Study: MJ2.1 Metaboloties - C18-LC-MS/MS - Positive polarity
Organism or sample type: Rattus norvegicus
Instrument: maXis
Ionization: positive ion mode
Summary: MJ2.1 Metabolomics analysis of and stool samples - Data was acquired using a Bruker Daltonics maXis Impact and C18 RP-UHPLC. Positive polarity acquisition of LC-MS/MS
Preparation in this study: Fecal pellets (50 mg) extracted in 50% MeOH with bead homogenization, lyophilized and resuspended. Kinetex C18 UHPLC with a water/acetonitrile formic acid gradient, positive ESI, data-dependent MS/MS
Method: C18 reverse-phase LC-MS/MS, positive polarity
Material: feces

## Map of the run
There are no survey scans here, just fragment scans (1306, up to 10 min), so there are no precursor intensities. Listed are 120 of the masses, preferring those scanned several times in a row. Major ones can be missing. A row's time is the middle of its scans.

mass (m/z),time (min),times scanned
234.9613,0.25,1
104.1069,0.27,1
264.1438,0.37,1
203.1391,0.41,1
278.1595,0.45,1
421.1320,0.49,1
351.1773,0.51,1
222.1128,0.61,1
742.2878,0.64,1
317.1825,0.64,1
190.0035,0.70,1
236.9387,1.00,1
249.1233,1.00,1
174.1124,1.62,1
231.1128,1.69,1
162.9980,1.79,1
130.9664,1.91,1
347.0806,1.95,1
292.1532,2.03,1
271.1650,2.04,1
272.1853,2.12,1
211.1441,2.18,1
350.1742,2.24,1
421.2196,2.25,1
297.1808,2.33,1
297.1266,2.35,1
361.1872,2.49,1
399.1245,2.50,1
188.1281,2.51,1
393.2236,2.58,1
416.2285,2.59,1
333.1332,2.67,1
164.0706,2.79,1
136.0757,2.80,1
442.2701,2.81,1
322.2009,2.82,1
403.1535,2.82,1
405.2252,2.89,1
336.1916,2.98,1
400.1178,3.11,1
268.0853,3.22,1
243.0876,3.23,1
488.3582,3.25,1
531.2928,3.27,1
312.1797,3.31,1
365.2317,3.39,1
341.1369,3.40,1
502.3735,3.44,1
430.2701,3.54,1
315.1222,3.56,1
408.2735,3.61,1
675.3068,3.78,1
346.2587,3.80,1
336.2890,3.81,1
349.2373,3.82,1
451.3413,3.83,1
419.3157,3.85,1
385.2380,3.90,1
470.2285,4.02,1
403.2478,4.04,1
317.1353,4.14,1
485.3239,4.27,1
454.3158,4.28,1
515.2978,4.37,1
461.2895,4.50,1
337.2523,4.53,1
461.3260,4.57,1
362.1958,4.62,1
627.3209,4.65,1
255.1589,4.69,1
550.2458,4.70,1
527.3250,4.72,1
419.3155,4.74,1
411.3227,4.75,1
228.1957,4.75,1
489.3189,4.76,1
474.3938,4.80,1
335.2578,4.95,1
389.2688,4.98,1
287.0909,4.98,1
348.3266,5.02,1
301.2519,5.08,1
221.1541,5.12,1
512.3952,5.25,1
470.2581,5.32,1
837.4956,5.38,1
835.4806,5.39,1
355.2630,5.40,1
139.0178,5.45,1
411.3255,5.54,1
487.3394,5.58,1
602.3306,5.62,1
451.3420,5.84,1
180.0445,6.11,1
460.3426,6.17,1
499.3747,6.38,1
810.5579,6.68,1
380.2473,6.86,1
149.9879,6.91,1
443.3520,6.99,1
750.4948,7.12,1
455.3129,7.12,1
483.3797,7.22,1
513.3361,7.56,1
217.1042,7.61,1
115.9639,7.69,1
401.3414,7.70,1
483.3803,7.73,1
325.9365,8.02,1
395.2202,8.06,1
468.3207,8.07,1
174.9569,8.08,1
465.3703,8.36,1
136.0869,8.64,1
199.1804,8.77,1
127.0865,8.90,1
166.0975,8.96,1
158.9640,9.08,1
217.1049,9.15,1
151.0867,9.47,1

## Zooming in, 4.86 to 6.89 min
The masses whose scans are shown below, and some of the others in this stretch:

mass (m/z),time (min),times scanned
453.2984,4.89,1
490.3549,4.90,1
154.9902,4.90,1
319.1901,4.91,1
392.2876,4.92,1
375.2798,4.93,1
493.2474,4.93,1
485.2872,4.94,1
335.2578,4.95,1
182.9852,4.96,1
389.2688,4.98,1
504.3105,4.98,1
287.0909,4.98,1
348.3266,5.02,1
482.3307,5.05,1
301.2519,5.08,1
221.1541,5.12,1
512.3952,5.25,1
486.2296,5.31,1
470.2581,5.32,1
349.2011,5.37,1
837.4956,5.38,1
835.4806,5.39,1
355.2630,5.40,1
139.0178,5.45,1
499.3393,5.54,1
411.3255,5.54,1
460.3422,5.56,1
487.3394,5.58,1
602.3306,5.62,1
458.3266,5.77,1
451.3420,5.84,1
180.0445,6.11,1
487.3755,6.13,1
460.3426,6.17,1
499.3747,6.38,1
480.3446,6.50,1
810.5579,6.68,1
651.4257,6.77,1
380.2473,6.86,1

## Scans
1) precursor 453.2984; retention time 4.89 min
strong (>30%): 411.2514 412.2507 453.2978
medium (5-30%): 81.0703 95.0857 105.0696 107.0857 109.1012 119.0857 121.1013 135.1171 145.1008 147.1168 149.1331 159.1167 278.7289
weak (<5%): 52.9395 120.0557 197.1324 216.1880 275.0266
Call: Likely formula C27H42O4 ([M+Na]+, ion C27H42NaO4+).
Possible structures for C27H42O4 [M+Na]+ (probability): CC(C)OC(=O)CCC(C)C1CCC2C3C(=O)CC4CC(=O)CCC4(C)C3CCC12C, p=0.07; dihydroxy-24-oxocalciol, C=C1C(=CC=C2CCCC3(C)C2CCC3C(C)CCC(=O)C(C)(C)O)CC(O)CC1O, p=0.06; 23S,25-dihydroxy-24-oxocholecalciferol, C=C1CCC(O)CC1=CC=C1CCCC2(C)C1CCC2C(C)CC(O)C(=O)C(C)(C)O, p=0.04; something else, p=0.83
Fragment ions: 453.2978 precursor; 411.2514 C24H36NaO4+ (C3H6 lost); 197.1324 C15H17+; 159.1167 C12H15+; 149.1331 C11H17+; 147.1168 C11H15+; 145.1008 C11H13+; 135.1171 C10H15+; 121.1013 C9H13+; 119.0857 C9H11+; 109.1012 C8H13+; 107.0857 C8H11+; 105.0696 C8H9+; 95.0857 C7H11+; 81.0703 C6H9+

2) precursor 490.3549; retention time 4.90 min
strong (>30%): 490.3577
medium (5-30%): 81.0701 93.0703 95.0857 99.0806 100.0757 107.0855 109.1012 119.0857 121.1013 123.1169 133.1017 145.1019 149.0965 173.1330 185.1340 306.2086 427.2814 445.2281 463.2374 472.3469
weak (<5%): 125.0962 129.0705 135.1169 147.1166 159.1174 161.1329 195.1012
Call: Small ions: 173.1330 C13H17+, 161.1329 C12H17+, 159.1174 C12H15+, 149.0965 C10H13O+, 147.1166 C11H15+, 145.1019 C11H13+, 135.1169 C10H15+, 133.1017 C10H13+, 129.0705 C10H9+, 125.0962 C8H13O+, 123.1169 C9H15+, 121.1013 C9H13+, 119.0857 C9H11+, 109.1012 C8H13+, 107.0855 C8H11+, 100.0757 C5H10NO+, 99.0806 C6H11O+, 95.0857 C7H11+, 93.0703 C7H9+, 81.0701 C6H9+.

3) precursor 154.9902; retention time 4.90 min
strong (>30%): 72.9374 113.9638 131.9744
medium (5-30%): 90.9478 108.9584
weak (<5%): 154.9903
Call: Reads as inorganic or metal-containing ion.

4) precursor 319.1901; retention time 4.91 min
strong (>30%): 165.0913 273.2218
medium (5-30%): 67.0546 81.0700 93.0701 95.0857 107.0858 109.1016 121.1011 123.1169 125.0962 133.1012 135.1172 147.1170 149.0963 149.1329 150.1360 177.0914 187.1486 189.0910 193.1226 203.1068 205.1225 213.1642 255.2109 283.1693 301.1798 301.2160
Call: Ion formula C19H27O4+; adduct and structure open. This scan alone may not settle the call.
Fragment ions: 301.1798 C19H25O3+ (H2O lost); 283.1693 C19H23O2+ (2 H2O lost); 213.1642 C16H21+; 205.1225 C13H17O2+; 203.1068 C13H15O2+; 193.1226 C12H17O2+; 189.0910 C12H13O2+; 187.1486 C14H19+; 177.0914 C11H13O2+; 165.0913 C10H13O2+; 149.1329 C11H17+; 149.0963 C10H13O+; 147.1170 C11H15+; 135.1172 C10H15+; 133.1012 C10H13+; 125.0962 C8H13O+; 123.1169 C9H15+; 121.1011 C9H13+; 109.1016 C8H13+; 107.0858 C8H11+; 95.0857 C7H11+; 93.0701 C7H9+; 81.0700 C6H9+; 67.0546 C5H7+

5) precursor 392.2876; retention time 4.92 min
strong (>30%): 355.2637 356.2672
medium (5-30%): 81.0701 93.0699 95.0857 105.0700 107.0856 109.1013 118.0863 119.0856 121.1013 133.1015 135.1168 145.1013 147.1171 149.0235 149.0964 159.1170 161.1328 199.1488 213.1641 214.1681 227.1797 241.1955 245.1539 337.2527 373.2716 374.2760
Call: Ion formula C24H39O4+; adduct and structure open. Likely class: Steroids and steroid derivatives. What was isolated is the M+1 isotope of that ion.

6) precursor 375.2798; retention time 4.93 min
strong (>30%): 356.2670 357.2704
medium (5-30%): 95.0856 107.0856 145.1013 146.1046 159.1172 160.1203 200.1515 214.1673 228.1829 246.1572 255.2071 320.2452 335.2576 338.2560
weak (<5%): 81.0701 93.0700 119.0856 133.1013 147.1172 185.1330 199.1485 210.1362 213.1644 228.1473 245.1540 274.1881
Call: Small ions: 159.1172 C12H15+, 145.1013 C11H13+, 107.0856 C8H11+, 95.0856 C7H11+.

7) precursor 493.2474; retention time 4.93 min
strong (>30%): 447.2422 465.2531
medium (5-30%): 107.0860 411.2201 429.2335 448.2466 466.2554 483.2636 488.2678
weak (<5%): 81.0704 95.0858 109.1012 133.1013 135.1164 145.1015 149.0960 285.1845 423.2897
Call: Candidate ion formulas, none certain: C32H33N2O3+ 0.29. Precursor loses CO to 465.2531, CH2O2 to 447.2422. Small ions: 107.0860 C8H11+.

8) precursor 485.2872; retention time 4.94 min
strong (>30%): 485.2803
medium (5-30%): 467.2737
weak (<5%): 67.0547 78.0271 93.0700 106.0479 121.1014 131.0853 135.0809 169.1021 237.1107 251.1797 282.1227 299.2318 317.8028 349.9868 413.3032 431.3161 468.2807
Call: Candidate ion formulas, none certain: C24H41N2O8+ 0.21. Small ions: 131.0853 C10H11+, 121.1014 C9H13+.

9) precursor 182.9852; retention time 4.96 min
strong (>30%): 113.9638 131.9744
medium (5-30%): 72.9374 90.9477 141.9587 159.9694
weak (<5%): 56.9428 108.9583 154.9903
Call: Reads as inorganic or metal-containing ion.

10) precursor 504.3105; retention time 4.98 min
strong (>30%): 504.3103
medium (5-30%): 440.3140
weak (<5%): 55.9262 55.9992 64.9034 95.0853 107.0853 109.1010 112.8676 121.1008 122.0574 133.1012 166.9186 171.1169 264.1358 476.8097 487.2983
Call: Likely formula C27H47NO4S ([M+Na]+, ion C27H47NNaO4S+). Likely class: Steroids and steroid derivatives. Another ion of the same compound would help confirm this.
Fragment ions: 504.3103 precursor; 440.3140 C26H43NNaO3+ (CH4OS lost); 171.1169 C13H15+; 133.1012 C10H13+; 122.0574 C5H9NNaO+; 121.1008 C9H13+; 109.1010 C8H13+; 107.0853 C8H11+; 95.0853 C7H11+

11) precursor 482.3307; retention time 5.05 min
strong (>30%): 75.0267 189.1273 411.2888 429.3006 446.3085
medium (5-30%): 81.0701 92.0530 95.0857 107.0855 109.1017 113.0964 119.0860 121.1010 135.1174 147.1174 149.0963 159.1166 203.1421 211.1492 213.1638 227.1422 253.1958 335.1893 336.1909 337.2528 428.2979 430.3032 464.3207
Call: [M+H]+ of C27H47NO4S; a weak lead is CSCCNC(=O)CCC(C)C1CCC2C3C(O)CC4CC(O)CCC4(C)C3CC(O)C12C or something close to it. Likely class: Steroids and steroid derivatives. This scan alone may not settle the call.
Possible structures for C27H47NO4S [M+H]+ (probability): CSCCNC(=O)CCC(C)C1CCC2C3C(O)CC4CC(O)CCC4(C)C3CC(O)C12C, p=0.36; CSCCNC(=O)CCC(C)C1CCC2C3C(O)C(O)C4CC(O)CCC4(C)C3CCC12C, p=0.11; something else, p=0.53
Fragment ions: 464.3207 C27H46NO3S+ (H2O lost); 446.3085 C27H44NO2S+ (2 H2O lost); 428.2979 C27H42NOS+ (3 H2O lost); 337.2528 C24H33O+; 253.1958 C19H25+; 227.1422 C16H19O+; 213.1638 C16H21+; 211.1492 C16H19+; 189.1273 C13H17O+; 159.1166 C12H15+; 149.0963 C10H13O+; 147.1174 C11H15+; 135.1174 C10H15+; 121.1010 C9H13+; 119.0860 C9H11+; 113.0964 C7H13O+; 109.1017 C8H13+; 107.0855 C8H11+; 95.0857 C7H11+; 92.0530 C3H10NS+; 81.0701 C6H9+; 75.0267 C3H7S+

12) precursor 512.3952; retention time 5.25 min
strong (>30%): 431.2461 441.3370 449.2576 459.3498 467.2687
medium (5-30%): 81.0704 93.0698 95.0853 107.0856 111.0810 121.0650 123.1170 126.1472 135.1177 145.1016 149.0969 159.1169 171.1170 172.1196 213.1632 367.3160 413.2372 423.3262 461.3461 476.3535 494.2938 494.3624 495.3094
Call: Likely formula C29H50O6 ([M+NH4]+, ion C29H54NO6+).

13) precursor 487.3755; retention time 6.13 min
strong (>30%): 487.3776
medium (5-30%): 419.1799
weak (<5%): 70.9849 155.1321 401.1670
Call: Ion formula probably C29H52NaO4+. Another ion of the same compound would help confirm this.

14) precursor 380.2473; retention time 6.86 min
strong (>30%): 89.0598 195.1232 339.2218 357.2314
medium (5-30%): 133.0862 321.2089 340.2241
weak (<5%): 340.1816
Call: Small ions: 133.0862 C6H13O3+, 89.0598 C4H9O2+. Possible markers: 133.0862 (polyethylene glycol unit), 89.0598 (polyethylene glycol unit).

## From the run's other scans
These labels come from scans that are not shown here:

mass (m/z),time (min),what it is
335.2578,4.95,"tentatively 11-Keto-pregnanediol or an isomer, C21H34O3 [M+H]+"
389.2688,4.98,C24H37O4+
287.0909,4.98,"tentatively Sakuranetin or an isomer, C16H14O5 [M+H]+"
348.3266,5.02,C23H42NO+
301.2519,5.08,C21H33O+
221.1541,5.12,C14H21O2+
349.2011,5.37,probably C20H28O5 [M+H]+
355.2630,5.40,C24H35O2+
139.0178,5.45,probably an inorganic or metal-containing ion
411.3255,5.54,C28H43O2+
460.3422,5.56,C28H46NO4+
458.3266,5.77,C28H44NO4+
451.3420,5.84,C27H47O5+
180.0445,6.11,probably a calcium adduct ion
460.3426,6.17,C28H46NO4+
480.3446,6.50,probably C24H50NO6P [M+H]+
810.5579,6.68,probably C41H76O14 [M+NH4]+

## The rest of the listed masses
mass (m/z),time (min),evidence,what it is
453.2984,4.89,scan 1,probably C27H42O4 [M+Na]+
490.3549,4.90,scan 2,unknown
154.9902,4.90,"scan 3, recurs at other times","probably an inorganic or metal-containing ion (perhaps background, or a peak's tail)"
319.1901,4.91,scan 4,probably C19H27O4+
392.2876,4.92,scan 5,perhaps an isotope peak of C24H39O4+
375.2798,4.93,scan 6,unknown
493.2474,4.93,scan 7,unknown
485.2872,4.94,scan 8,unknown
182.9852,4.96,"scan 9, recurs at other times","probably an inorganic or metal-containing ion (perhaps background, or a peak's tail)"
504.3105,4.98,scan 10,probably C27H47NO4S [M+Na]+
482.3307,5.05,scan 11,"tentatively CSCCNC(=O)CCC(C)C1CCC2C3C(O)CC4CC(O)CCC4(C)C3CC(O)C12C or an isomer, C27H47NO4S [M+H]+"
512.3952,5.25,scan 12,probably C29H50O6 [M+NH4]+
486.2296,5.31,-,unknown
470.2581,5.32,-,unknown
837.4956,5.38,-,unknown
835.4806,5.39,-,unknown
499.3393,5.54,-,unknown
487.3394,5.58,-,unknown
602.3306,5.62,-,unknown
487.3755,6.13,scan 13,tentatively C29H52NaO4+
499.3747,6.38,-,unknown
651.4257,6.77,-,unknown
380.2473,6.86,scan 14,unknown